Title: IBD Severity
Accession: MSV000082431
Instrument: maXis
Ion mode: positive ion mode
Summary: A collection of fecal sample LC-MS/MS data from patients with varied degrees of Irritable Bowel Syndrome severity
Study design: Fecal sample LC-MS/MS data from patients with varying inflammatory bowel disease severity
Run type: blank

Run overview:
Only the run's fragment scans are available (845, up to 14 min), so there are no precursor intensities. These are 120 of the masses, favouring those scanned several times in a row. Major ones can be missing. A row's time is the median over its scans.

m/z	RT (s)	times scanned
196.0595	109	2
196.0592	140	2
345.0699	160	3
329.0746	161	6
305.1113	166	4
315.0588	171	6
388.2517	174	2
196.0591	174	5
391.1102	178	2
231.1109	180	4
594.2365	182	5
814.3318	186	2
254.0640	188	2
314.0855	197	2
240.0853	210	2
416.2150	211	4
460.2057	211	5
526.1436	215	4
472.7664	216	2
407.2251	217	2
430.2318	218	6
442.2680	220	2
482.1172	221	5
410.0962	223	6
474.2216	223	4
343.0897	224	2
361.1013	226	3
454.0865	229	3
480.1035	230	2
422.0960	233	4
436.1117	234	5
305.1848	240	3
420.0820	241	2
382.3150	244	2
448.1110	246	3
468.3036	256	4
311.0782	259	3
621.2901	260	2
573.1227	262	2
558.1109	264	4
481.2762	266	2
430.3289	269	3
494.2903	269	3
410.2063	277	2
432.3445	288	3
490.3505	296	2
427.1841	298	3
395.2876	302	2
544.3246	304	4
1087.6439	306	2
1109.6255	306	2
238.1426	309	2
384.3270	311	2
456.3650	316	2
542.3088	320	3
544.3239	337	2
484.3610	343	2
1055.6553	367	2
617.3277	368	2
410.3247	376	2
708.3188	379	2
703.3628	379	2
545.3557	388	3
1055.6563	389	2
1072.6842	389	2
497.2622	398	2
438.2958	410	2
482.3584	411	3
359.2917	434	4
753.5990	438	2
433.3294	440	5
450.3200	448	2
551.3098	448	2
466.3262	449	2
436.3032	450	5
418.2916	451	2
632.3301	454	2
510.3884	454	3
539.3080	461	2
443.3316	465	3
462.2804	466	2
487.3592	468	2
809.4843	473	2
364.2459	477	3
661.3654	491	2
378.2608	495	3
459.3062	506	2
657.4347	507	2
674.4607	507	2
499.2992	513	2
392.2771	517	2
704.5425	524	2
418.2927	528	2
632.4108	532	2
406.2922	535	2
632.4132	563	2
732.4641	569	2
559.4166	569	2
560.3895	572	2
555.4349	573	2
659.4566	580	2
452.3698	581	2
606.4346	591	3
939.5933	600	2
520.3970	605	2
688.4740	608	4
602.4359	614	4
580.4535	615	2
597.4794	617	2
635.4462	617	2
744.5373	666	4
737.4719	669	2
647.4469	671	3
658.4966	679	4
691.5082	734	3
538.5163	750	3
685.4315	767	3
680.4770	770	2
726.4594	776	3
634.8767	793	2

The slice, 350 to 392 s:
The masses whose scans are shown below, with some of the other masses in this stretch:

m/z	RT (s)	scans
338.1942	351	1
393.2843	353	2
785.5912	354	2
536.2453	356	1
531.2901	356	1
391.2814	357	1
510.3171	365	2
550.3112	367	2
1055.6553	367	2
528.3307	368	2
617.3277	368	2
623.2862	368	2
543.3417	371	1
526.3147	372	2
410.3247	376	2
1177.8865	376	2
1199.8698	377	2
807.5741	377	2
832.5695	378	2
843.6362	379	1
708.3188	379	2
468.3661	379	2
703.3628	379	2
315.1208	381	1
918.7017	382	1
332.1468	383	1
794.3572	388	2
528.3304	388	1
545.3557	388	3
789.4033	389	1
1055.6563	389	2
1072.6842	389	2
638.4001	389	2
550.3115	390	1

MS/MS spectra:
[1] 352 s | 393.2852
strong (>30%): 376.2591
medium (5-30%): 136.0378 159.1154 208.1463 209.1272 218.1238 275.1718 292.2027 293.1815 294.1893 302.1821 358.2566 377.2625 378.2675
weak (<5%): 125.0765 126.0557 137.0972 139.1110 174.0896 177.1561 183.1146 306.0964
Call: Tentatively CC(C)(C)C(=O)Nc1cc(NC(=O)C(C)(C)C)cc(NC(=O)C(C)(C)C)c1 (C21H33N3O3, [M+NH4]+). Class: Benzene and substituted derivatives.
Candidates for C21H33N3O3 [M+NH4]+, with the chance of each:
- CC(C)(C)C(=O)Nc1cc(NC(=O)C(C)(C)C)cc(NC(=O)C(C)(C)C)c1 (0.64)
- N-[3,5-bis(2-methylbutanoylamino)phenyl]-2-methylbutanamide, CCC(C)C(=O)Nc1cc(NC(=O)C(C)CC)cc(NC(=O)C(C)CC)c1 (0.05)
- other (0.31)
Fragment ions:
- m/z 136.0378 C7H6NO2+
- m/z 139.1110 C9H15O+
- m/z 159.1154 C12H15+
- m/z 183.1146 C14H15+
- m/z 209.1272 C11H17N2O2+
- m/z 275.1718 C16H23N2O2+
- m/z 292.2027 C16H26N3O2+
- m/z 376.2591 C21H34N3O3+ loss of NH3

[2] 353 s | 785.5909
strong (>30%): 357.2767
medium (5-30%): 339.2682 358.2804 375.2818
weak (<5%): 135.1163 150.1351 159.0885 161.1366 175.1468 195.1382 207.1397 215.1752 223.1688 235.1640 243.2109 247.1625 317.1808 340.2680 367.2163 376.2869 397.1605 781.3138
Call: The ion is C48H81O8+. A better scan would help confirm this.
Fragment ions:
- m/z 339.2682 C24H35O+
- m/z 357.2767 C24H37O2+

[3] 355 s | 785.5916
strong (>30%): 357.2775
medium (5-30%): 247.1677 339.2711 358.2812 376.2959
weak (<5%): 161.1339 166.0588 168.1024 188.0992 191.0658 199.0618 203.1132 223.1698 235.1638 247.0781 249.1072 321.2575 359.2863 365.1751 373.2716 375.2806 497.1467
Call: The ion is C48H81O8+. A better scan would help confirm this.
Fragment ions:
- m/z 247.0781 C10H15O7+
- m/z 247.1677 C16H23O2+
- m/z 357.2775 C24H37O2+
- m/z 373.2716 C24H37O3+

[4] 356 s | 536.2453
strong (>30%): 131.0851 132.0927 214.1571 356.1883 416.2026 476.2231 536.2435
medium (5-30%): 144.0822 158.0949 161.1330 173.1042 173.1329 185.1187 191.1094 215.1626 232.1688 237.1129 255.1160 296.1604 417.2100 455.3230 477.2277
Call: Precursor loses C2H4O2 to 476.2231. Fragments with one fitting formula: 131.0851 C10H11+. No formula scored well. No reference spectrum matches.

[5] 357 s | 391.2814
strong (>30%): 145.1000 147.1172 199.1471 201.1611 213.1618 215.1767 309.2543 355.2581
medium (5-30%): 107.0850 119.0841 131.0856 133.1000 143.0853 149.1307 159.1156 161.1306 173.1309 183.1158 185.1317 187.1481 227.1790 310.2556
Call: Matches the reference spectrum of 12-Ketolithocholic acid. Formula C24H38O4, ion [M+H]+, structure CC(CCC(=O)O)C1CCC2C3CCC4CC(O)CCC4(C)C3CC(=O)C12C.
Fragment ions:
- m/z 107.0850 C8H11+
- m/z 119.0841 C9H11+
- m/z 131.0856 C10H11+
- m/z 133.1000 C10H13+
- m/z 145.1000 C11H13+
- m/z 147.1172 C11H15+
- m/z 149.1307 C11H17+
- m/z 159.1156 C12H15+
- m/z 161.1306 C12H17+
- m/z 173.1309 C13H17+
- m/z 185.1317 C14H17+
- m/z 187.1481 C14H19+
- m/z 199.1471 C15H19+
- m/z 201.1611 C15H21+
- m/z 213.1618 C16H21+
- m/z 215.1767 C16H23+
- m/z 227.1790 C17H23+
- m/z 309.2543 C23H33+
- m/z 355.2581 C24H35O2+ loss of 2 H2O

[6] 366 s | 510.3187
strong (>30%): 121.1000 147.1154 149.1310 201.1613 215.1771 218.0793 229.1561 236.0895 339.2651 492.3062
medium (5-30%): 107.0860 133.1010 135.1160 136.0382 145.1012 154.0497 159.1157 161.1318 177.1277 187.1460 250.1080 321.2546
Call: Best ion formula, uncertain: C31H44NO5+.
Candidates for C31H45NO6 [M+H-H2O]+, with the chance of each:
- CC(CCC(=O)Nc1ccc(O)c(C(=O)O)c1)C1CCC2C3CCC4CC(O)CCC4(C)C3CC(O)C12C (in silico) (0.20)
- other (0.80)
Fragment ions:
- m/z 107.0860 C8H11+
- m/z 121.1000 C9H13+
- m/z 133.1010 C10H13+
- m/z 135.1160 C10H15+
- m/z 136.0382 C7H6NO2+
- m/z 145.1012 C11H13+
- m/z 147.1154 C11H15+
- m/z 149.1310 C11H17+
- m/z 154.0497 C7H8NO3+
- m/z 159.1157 C12H15+
- m/z 161.1318 C12H17+
- m/z 177.1277 C12H17O+
- m/z 187.1460 C14H19+
- m/z 201.1613 C15H21+
- m/z 215.1771 C16H23+
- m/z 218.0793 C12H12NO3+
- m/z 229.1561 C16H21O+
- m/z 236.0895 C12H14NO4+
- m/z 250.1080 C13H16NO4+
- m/z 321.2546 C24H33+
- m/z 339.2651 C24H35O+
- m/z 492.3062 C31H42NO4+ loss of H2O

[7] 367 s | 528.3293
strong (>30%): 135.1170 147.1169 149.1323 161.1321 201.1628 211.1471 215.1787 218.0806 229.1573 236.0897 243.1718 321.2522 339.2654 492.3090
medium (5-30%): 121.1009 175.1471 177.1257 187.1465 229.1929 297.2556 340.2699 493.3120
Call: C31H46NO6+; most likely C31H45NO6 as [M+H]+. No structure assigned.
Candidates for C31H45NO6 [M+H]+, with the chance of each:
- CC(CCC(=O)Nc1ccc(O)c(C(=O)O)c1)C1CCC2C3CCC4CC(O)CCC4(C)C3CC(O)C12C (in silico) (0.18)
- CC(CCC(=O)Nc1ccc(O)c(C(=O)O)c1)C1CCC2C3C(O)CC4CC(O)CCC4(C)C3CCC12C (0.06)
- other (0.76)
Fragment ions:
- m/z 121.1009 C9H13+
- m/z 135.1170 C10H15+
- m/z 147.1169 C11H15+
- m/z 149.1323 C11H17+
- m/z 161.1321 C12H17+
- m/z 175.1471 C13H19+
- m/z 177.1257 C12H17O+
- m/z 187.1465 C14H19+
- m/z 201.1628 C15H21+
- m/z 211.1471 C16H19+
- m/z 215.1787 C16H23+
- m/z 218.0806 C12H12NO3+
- m/z 229.1573 C16H21O+
- m/z 229.1929 C17H25+
- m/z 236.0897 C12H14NO4+
- m/z 243.1718 C17H23O+
- m/z 297.2556 C22H33+
- m/z 339.2654 C24H35O+
- m/z 492.3090 C31H42NO4+ loss of 2 H2O

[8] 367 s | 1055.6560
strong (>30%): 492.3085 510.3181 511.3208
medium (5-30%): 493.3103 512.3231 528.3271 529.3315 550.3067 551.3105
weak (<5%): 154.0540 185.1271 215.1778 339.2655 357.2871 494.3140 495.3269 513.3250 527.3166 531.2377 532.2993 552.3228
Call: Appears at about the same time as scan 7, and the two masses fit one molecule, C31H45NO6, as [M+H]+ there and [2M+H]+ here. So this ion is probably C62H91N2O12+.
Fragment ions:
- m/z 492.3085 C31H42NO4+
- m/z 510.3181 C31H44NO5+

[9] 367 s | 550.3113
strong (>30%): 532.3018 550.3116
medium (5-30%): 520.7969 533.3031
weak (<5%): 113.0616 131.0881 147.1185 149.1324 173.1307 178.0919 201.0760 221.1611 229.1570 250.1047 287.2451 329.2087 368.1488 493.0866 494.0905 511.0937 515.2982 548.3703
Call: Appears at about the same time as scan 7, and together they fit one molecule, C31H45NO6, as [M+H]+ there and [M+Na]+ here. That would make the ion C31H45NNaO6+.
Fragment ions:
- m/z 149.1324 C11H17+
- m/z 201.0760 C9H13O5+
- m/z 368.1488 C21H22NO5+
- m/z 532.3018 C31H43NNaO5+ loss of H2O
- m/z 550.3116 precursor

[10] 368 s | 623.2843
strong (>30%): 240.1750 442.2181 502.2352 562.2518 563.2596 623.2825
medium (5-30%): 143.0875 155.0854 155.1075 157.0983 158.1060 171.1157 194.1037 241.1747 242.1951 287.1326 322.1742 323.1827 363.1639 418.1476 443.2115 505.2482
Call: Precursor loses C2H4O2 to 563.2596. Fragments with one fitting formula: 155.0854 C12H11+. No formula scored well. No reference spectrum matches.

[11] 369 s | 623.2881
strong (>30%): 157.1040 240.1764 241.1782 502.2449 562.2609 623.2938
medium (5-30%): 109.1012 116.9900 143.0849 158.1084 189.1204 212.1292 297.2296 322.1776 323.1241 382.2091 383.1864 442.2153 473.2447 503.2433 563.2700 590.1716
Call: Precursor loses C2H4O2 to 563.2700. Fragments with one fitting formula: 143.0849 C11H11+, 109.1012 C8H13+. No formula scored well. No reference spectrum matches.

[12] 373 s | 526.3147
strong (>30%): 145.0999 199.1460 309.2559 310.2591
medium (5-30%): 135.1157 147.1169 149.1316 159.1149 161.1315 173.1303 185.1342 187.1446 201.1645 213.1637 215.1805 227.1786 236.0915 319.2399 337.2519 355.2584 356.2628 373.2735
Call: Formula only (level 4): C28H47NO6S, [M+H]+.
Fragment ions:
- m/z 135.1157 C10H15+
- m/z 145.0999 C11H13+
- m/z 147.1169 C11H15+
- m/z 149.1316 C11H17+
- m/z 159.1149 C12H15+
- m/z 161.1315 C12H17+
- m/z 173.1303 C13H17+
- m/z 185.1342 C11H21S+
- m/z 199.1460 C15H19+
- m/z 213.1637 C16H21+
- m/z 215.1805 C13H27S+
- m/z 227.1786 C17H23+
- m/z 236.0915 C12H14NO4+
- m/z 309.2559 C23H33+
- m/z 337.2519 C21H37OS+
- m/z 355.2584 C24H35O2+
- m/z 356.2628 C20H38NO2S+

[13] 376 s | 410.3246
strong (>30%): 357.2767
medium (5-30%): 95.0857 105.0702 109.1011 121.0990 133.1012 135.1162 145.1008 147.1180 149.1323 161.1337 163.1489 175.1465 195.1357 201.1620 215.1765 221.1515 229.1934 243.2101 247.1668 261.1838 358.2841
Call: [M+NH4]+ of C24H40O4: ChenoDeoxyCholic acid, CC(CCC(=O)O)C1CCC2C3C(O)CC4CC(O)CCC4(C)C3CCC12C, or an isomer much like it. Class: Steroids and steroid derivatives.
Fragment ions:
- m/z 95.0857 C7H11+
- m/z 105.0702 C8H9+
- m/z 109.1011 C8H13+
- m/z 133.1012 C10H13+
- m/z 135.1162 C10H15+
- m/z 145.1008 C11H13+
- m/z 149.1323 C11H17+
- m/z 175.1465 C13H19+
- m/z 195.1357 C12H19O2+
- m/z 201.1620 C15H21+
- m/z 215.1765 C16H23+
- m/z 221.1515 C14H21O2+
- m/z 357.2767 C24H37O2+ loss of 2 H2O + NH3

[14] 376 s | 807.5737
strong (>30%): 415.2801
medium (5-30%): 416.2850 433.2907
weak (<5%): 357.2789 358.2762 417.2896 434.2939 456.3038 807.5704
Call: Elutes with scan 13, and together they fit one molecule, C24H40O4, as [M+NH4]+ there and [2M+Na]+ here. So this ion is probably C48H80NaO8+.

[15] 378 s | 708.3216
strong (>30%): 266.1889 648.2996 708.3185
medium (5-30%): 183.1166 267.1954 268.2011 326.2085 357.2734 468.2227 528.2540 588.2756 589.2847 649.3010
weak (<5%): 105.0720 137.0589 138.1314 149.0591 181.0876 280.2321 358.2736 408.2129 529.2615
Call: Precursor loses C2H4O2 to 648.2996. No formula scored well. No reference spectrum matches.

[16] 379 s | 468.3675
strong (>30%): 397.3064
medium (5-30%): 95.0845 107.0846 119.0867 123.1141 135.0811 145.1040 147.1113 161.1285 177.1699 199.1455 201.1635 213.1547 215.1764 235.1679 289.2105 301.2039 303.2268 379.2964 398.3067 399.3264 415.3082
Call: Best ion formula, uncertain: C27H50NO5+.
Fragment ions:
- m/z 95.0845 C7H11+
- m/z 107.0846 C8H11+
- m/z 135.0811 C9H11O+
- m/z 199.1455 C15H19+
- m/z 201.1635 C15H21+
- m/z 215.1764 C16H23+
- m/z 235.1679 C15H23O2+
- m/z 379.2964 C27H39O+
- m/z 397.3064 C27H41O2+
- m/z 398.3067 C26H40NO2+

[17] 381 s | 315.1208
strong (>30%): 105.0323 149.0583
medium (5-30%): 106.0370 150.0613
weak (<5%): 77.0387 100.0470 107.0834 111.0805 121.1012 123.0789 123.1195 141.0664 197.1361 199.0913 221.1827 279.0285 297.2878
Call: [M+H]+ of C18H18O5, probably Diethylene glycol dibenzoate, O=C(OCCOCCOC(=O)c1ccccc1)c1ccccc1.
Candidates for C18H18O5 [M+H]+, with the chance of each:
- Diethylene glycol dibenzoate, O=C(OCCOCCOC(=O)c1ccccc1)c1ccccc1 (0.81)
- other (0.19)
Fragment ions:
- m/z 77.0387 C6H5+ phenyl
- m/z 105.0323 C7H5O+ benzoyl
- m/z 149.0583 C9H9O2+ (*CCOC(=O)c1ccccc1)

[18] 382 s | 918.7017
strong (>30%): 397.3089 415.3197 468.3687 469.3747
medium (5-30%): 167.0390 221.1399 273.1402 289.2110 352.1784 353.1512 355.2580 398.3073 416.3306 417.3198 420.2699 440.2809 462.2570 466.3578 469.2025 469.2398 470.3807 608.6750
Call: C54H96NO10+; most likely C27H46O5 as [2M+NH4]+. No structure assigned. Another ion of the same compound would help confirm this.
Fragment ions:
- m/z 353.1512 C25H21O2+
- m/z 397.3089 C27H41O2+
- m/z 415.3197 C27H43O3+
- m/z 416.3306 C30H42N+
- m/z 417.3198 C23H45O6+
- m/z 468.3687 C27H50NO5+
- m/z 469.2398 C24H37O9+

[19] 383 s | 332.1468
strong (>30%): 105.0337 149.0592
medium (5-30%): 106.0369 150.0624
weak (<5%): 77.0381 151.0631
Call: Comes out with scan 17, and the two masses fit one molecule, C18H18O5, as [M+H]+ there and [M+NH4]+ here. [M+NH4]+ of C18H18O5: Diethylene glycol dibenzoate, O=C(OCCOCCOC(=O)c1ccccc1)c1ccccc1. Class: Benzene and substituted derivatives.
Candidates for C18H18O5 [M+NH4]+, with the chance of each:
- Diethylene glycol dibenzoate, O=C(OCCOCCOC(=O)c1ccccc1)c1ccccc1 (0.96)
- other (0.04)
Fragment ions:
- m/z 105.0337 C7H5O+ benzoyl
- m/z 149.0592 C9H9O2+ (*CCOC(=O)c1ccccc1)

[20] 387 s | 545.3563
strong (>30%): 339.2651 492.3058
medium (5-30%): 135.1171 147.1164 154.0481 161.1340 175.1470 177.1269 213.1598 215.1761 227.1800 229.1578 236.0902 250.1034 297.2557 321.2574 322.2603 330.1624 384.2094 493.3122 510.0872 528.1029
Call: C31H49N2O6+; most likely C31H45NO6 as [M+NH4]+. No structure assigned.
Candidates for C31H45NO6 [M+NH4]+, with the chance of each:
- CC(CCC(=O)Nc1ccc(O)c(C(=O)O)c1)C1CCC2C3C(O)CC4CC(O)CCC4(C)C3CCC12C (0.39)
- other (0.61)
Fragment ions:
- m/z 135.1171 C10H15+
- m/z 147.1164 C11H15+
- m/z 154.0481 C7H8NO3+
- m/z 175.1470 C13H19+
- m/z 177.1269 C12H17O+
- m/z 213.1598 C11H21N2O2+
- m/z 215.1761 C11H23N2O2+
- m/z 227.1800 C17H23+
- m/z 229.1578 C16H21O+
- m/z 236.0902 C12H14NO4+
- m/z 297.2557 C22H33+
- m/z 321.2574 C24H33+
- m/z 492.3058 C31H42NO4+ loss of 2 H2O + NH3

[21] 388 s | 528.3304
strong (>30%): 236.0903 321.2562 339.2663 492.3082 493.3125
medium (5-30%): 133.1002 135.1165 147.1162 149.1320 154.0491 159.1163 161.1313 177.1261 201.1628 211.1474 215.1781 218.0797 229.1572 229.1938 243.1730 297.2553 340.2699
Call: Appears at about the same time as scan 20, and the two masses fit one molecule, C31H45NO6, as [M+NH4]+ there and [M+H]+ here. That would make the ion C31H46NO6+.
Fragment ions:
- m/z 133.1002 C10H13+
- m/z 135.1165 C10H15+
- m/z 147.1162 C11H15+
- m/z 149.1320 C11H17+
- m/z 154.0491 C7H8NO3+
- m/z 159.1163 C12H15+
- m/z 161.1313 C12H17+
- m/z 177.1261 C12H17O+
- m/z 201.1628 C15H21+
- m/z 211.1474 C16H19+
- m/z 215.1781 C16H23+
- m/z 218.0797 C12H12NO3+
- m/z 229.1572 C16H21O+
- m/z 229.1938 C17H25+
- m/z 236.0903 C12H14NO4+
- m/z 243.1730 C17H23O+
- m/z 297.2553 C22H33+
- m/z 321.2562 C24H33+
- m/z 339.2663 C24H35O+
- m/z 492.3082 C31H42NO4+ loss of 2 H2O

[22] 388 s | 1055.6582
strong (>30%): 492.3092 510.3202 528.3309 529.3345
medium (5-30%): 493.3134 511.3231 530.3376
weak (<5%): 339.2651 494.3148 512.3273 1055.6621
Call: Elutes with scan 20, and the two masses fit one molecule, C31H45NO6, as [M+NH4]+ there and [2M+H]+ here. So this ion is probably C62H91N2O12+.
Fragment ions:
- m/z 492.3092 C31H42NO4+
- m/z 1055.6621 precursor

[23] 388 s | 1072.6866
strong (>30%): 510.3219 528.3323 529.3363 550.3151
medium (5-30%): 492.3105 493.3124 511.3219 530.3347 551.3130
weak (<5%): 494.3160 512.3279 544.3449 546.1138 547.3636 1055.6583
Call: Comes out with scan 20, and together they fit one molecule, C31H45NO6, as [M+NH4]+ there and [2M+NH4]+ here. The ion is then C62H94N3O12+.

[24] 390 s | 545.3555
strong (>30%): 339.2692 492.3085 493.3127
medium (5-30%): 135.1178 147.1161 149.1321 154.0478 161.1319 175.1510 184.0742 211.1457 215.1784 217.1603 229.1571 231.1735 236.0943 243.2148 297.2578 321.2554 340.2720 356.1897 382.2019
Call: C31H49N2O6+; most likely C31H45NO6 as [M+NH4]+. No structure assigned.
Candidates for C31H45NO6 [M+NH4]+, with the chance of each:
- CC(CCC(=O)Nc1ccc(O)c(C(=O)O)c1)C1CCC2C3CCC4CC(O)CCC4(C)C3CC(O)C12C (in silico) (0.07)
- CC(CCC(=O)Nc1ccc(O)c(C(=O)O)c1)C1CCC2C3C(O)CC4CC(O)CCC4(C)C3CCC12C (0.04)
- Cc1ccc(OC(=O)CCC(C)C2CCC3C4CCC5CC(O)CCC5(C)C4CC(O)C23C)c([N+](=O)[O-])c1 (in silico) (0.03)
- other (0.86)
Fragment ions:
- m/z 147.1161 C11H15+
- m/z 149.1321 C11H17+
- m/z 154.0478 C7H8NO3+
- m/z 161.1319 C12H17+
- m/z 211.1457 C16H19+
- m/z 215.1784 C16H23+
- m/z 229.1571 C16H21O+
- m/z 231.1735 C16H23O+
- m/z 297.2578 C22H33+
- m/z 321.2554 C24H33+
- m/z 339.2692 C24H35O+
- m/z 492.3085 C31H42NO4+ loss of 2 H2O + NH3

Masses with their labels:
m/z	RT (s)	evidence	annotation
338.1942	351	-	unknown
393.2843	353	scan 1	tentatively CC(C)(C)C(=O)Nc1cc(NC(=O)C(C)(C)C)cc(NC(=O)C(C)(C)C)c1, C21H33N3O3 [M+NH4]+, usually a lab contaminant
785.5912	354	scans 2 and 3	probably C48H81O8+
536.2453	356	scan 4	unknown
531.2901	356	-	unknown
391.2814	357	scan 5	putatively 12-Ketolithocholic acid, C24H38O4 [M+H]+
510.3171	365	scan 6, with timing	probably [M+H-H2O]+ of the molecule that gives 528.3307 (C31H45NO6)
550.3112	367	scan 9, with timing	probably [M+Na]+ of the molecule that gives 528.3307 (C31H45NO6)
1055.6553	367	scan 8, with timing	probably [2M+H]+ of the molecule that gives 528.3307 (C31H45NO6)
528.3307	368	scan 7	probably C31H45NO6 [M+H]+
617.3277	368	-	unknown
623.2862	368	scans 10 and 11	unknown
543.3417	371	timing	probably [M+NH4]+ of the molecule that gives 526.3147 (C28H47NO6S)
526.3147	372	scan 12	probably C28H47NO6S [M+H]+
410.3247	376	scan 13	ChenoDeoxyCholic acid or an isomer, C24H40O4 [M+NH4]+
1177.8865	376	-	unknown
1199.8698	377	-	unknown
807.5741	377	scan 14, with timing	probably [2M+Na]+ of the molecule that gives 410.3247 (ChenoDeoxyCholic acid or an isomer)
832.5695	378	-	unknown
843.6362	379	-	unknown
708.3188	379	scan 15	unknown
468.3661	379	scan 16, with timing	probably [M+NH4]+ of the molecule that gives 918.7017 (C27H46O5)
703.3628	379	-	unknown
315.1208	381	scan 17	likely Diethylene glycol dibenzoate, C18H18O5 [M+H]+, usually a lab contaminant
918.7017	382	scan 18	probably C27H46O5 [2M+NH4]+
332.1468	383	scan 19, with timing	probably [M+NH4]+ of the molecule that gives 315.1208 (likely Diethylene glycol dibenzoate), usually a lab contaminant
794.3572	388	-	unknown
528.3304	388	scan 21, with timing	probably [M+H]+ of the molecule that gives 545.3557 (C31H45NO6)
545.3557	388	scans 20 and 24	probably C31H45NO6 [M+NH4]+
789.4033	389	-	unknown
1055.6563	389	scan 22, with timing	probably [2M+H]+ of the molecule that gives 545.3557 (C31H45NO6)
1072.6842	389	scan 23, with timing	probably [2M+NH4]+ of the molecule that gives 545.3557 (C31H45NO6)
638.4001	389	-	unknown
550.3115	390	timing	probably [M+Na]+ of the molecule that gives 545.3557 (C31H45NO6)

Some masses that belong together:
- At 368 s, 4 masses probably come from one molecule, C31H45NO6: 528.3307 [M+H]+, 550.3112 [M+Na]+, 510.3171 [M+H-H2O]+ and 1055.6553 [2M+H]+.
- At 372 s, 2 masses probably come from one molecule, C28H47NO6S: 526.3147 [M+H]+ and 543.3417 [M+NH4]+.
- At 376 s, 2 masses probably come from one molecule, ChenoDeoxyCholic acid or an isomer (C24H40O4): 410.3247 [M+NH4]+ and 807.5741 [2M+Na]+.
- At 381 s, 2 masses probably come from one molecule, likely Diethylene glycol dibenzoate (C18H18O5), usually a lab contaminant: 315.1208 [M+H]+ and 332.1468 [M+NH4]+.
- At 382 s, 2 masses probably come from one molecule, C27H46O5: 918.7017 [2M+NH4]+ and 468.3661 [M+NH4]+.
- At 388 s, 5 masses probably come from one molecule, C31H45NO6: 545.3557 [M+NH4]+, 528.3304 [M+H]+, 550.3115 [M+Na]+, 1055.6563 [2M+H]+ and 1072.6842 [2M+NH4]+.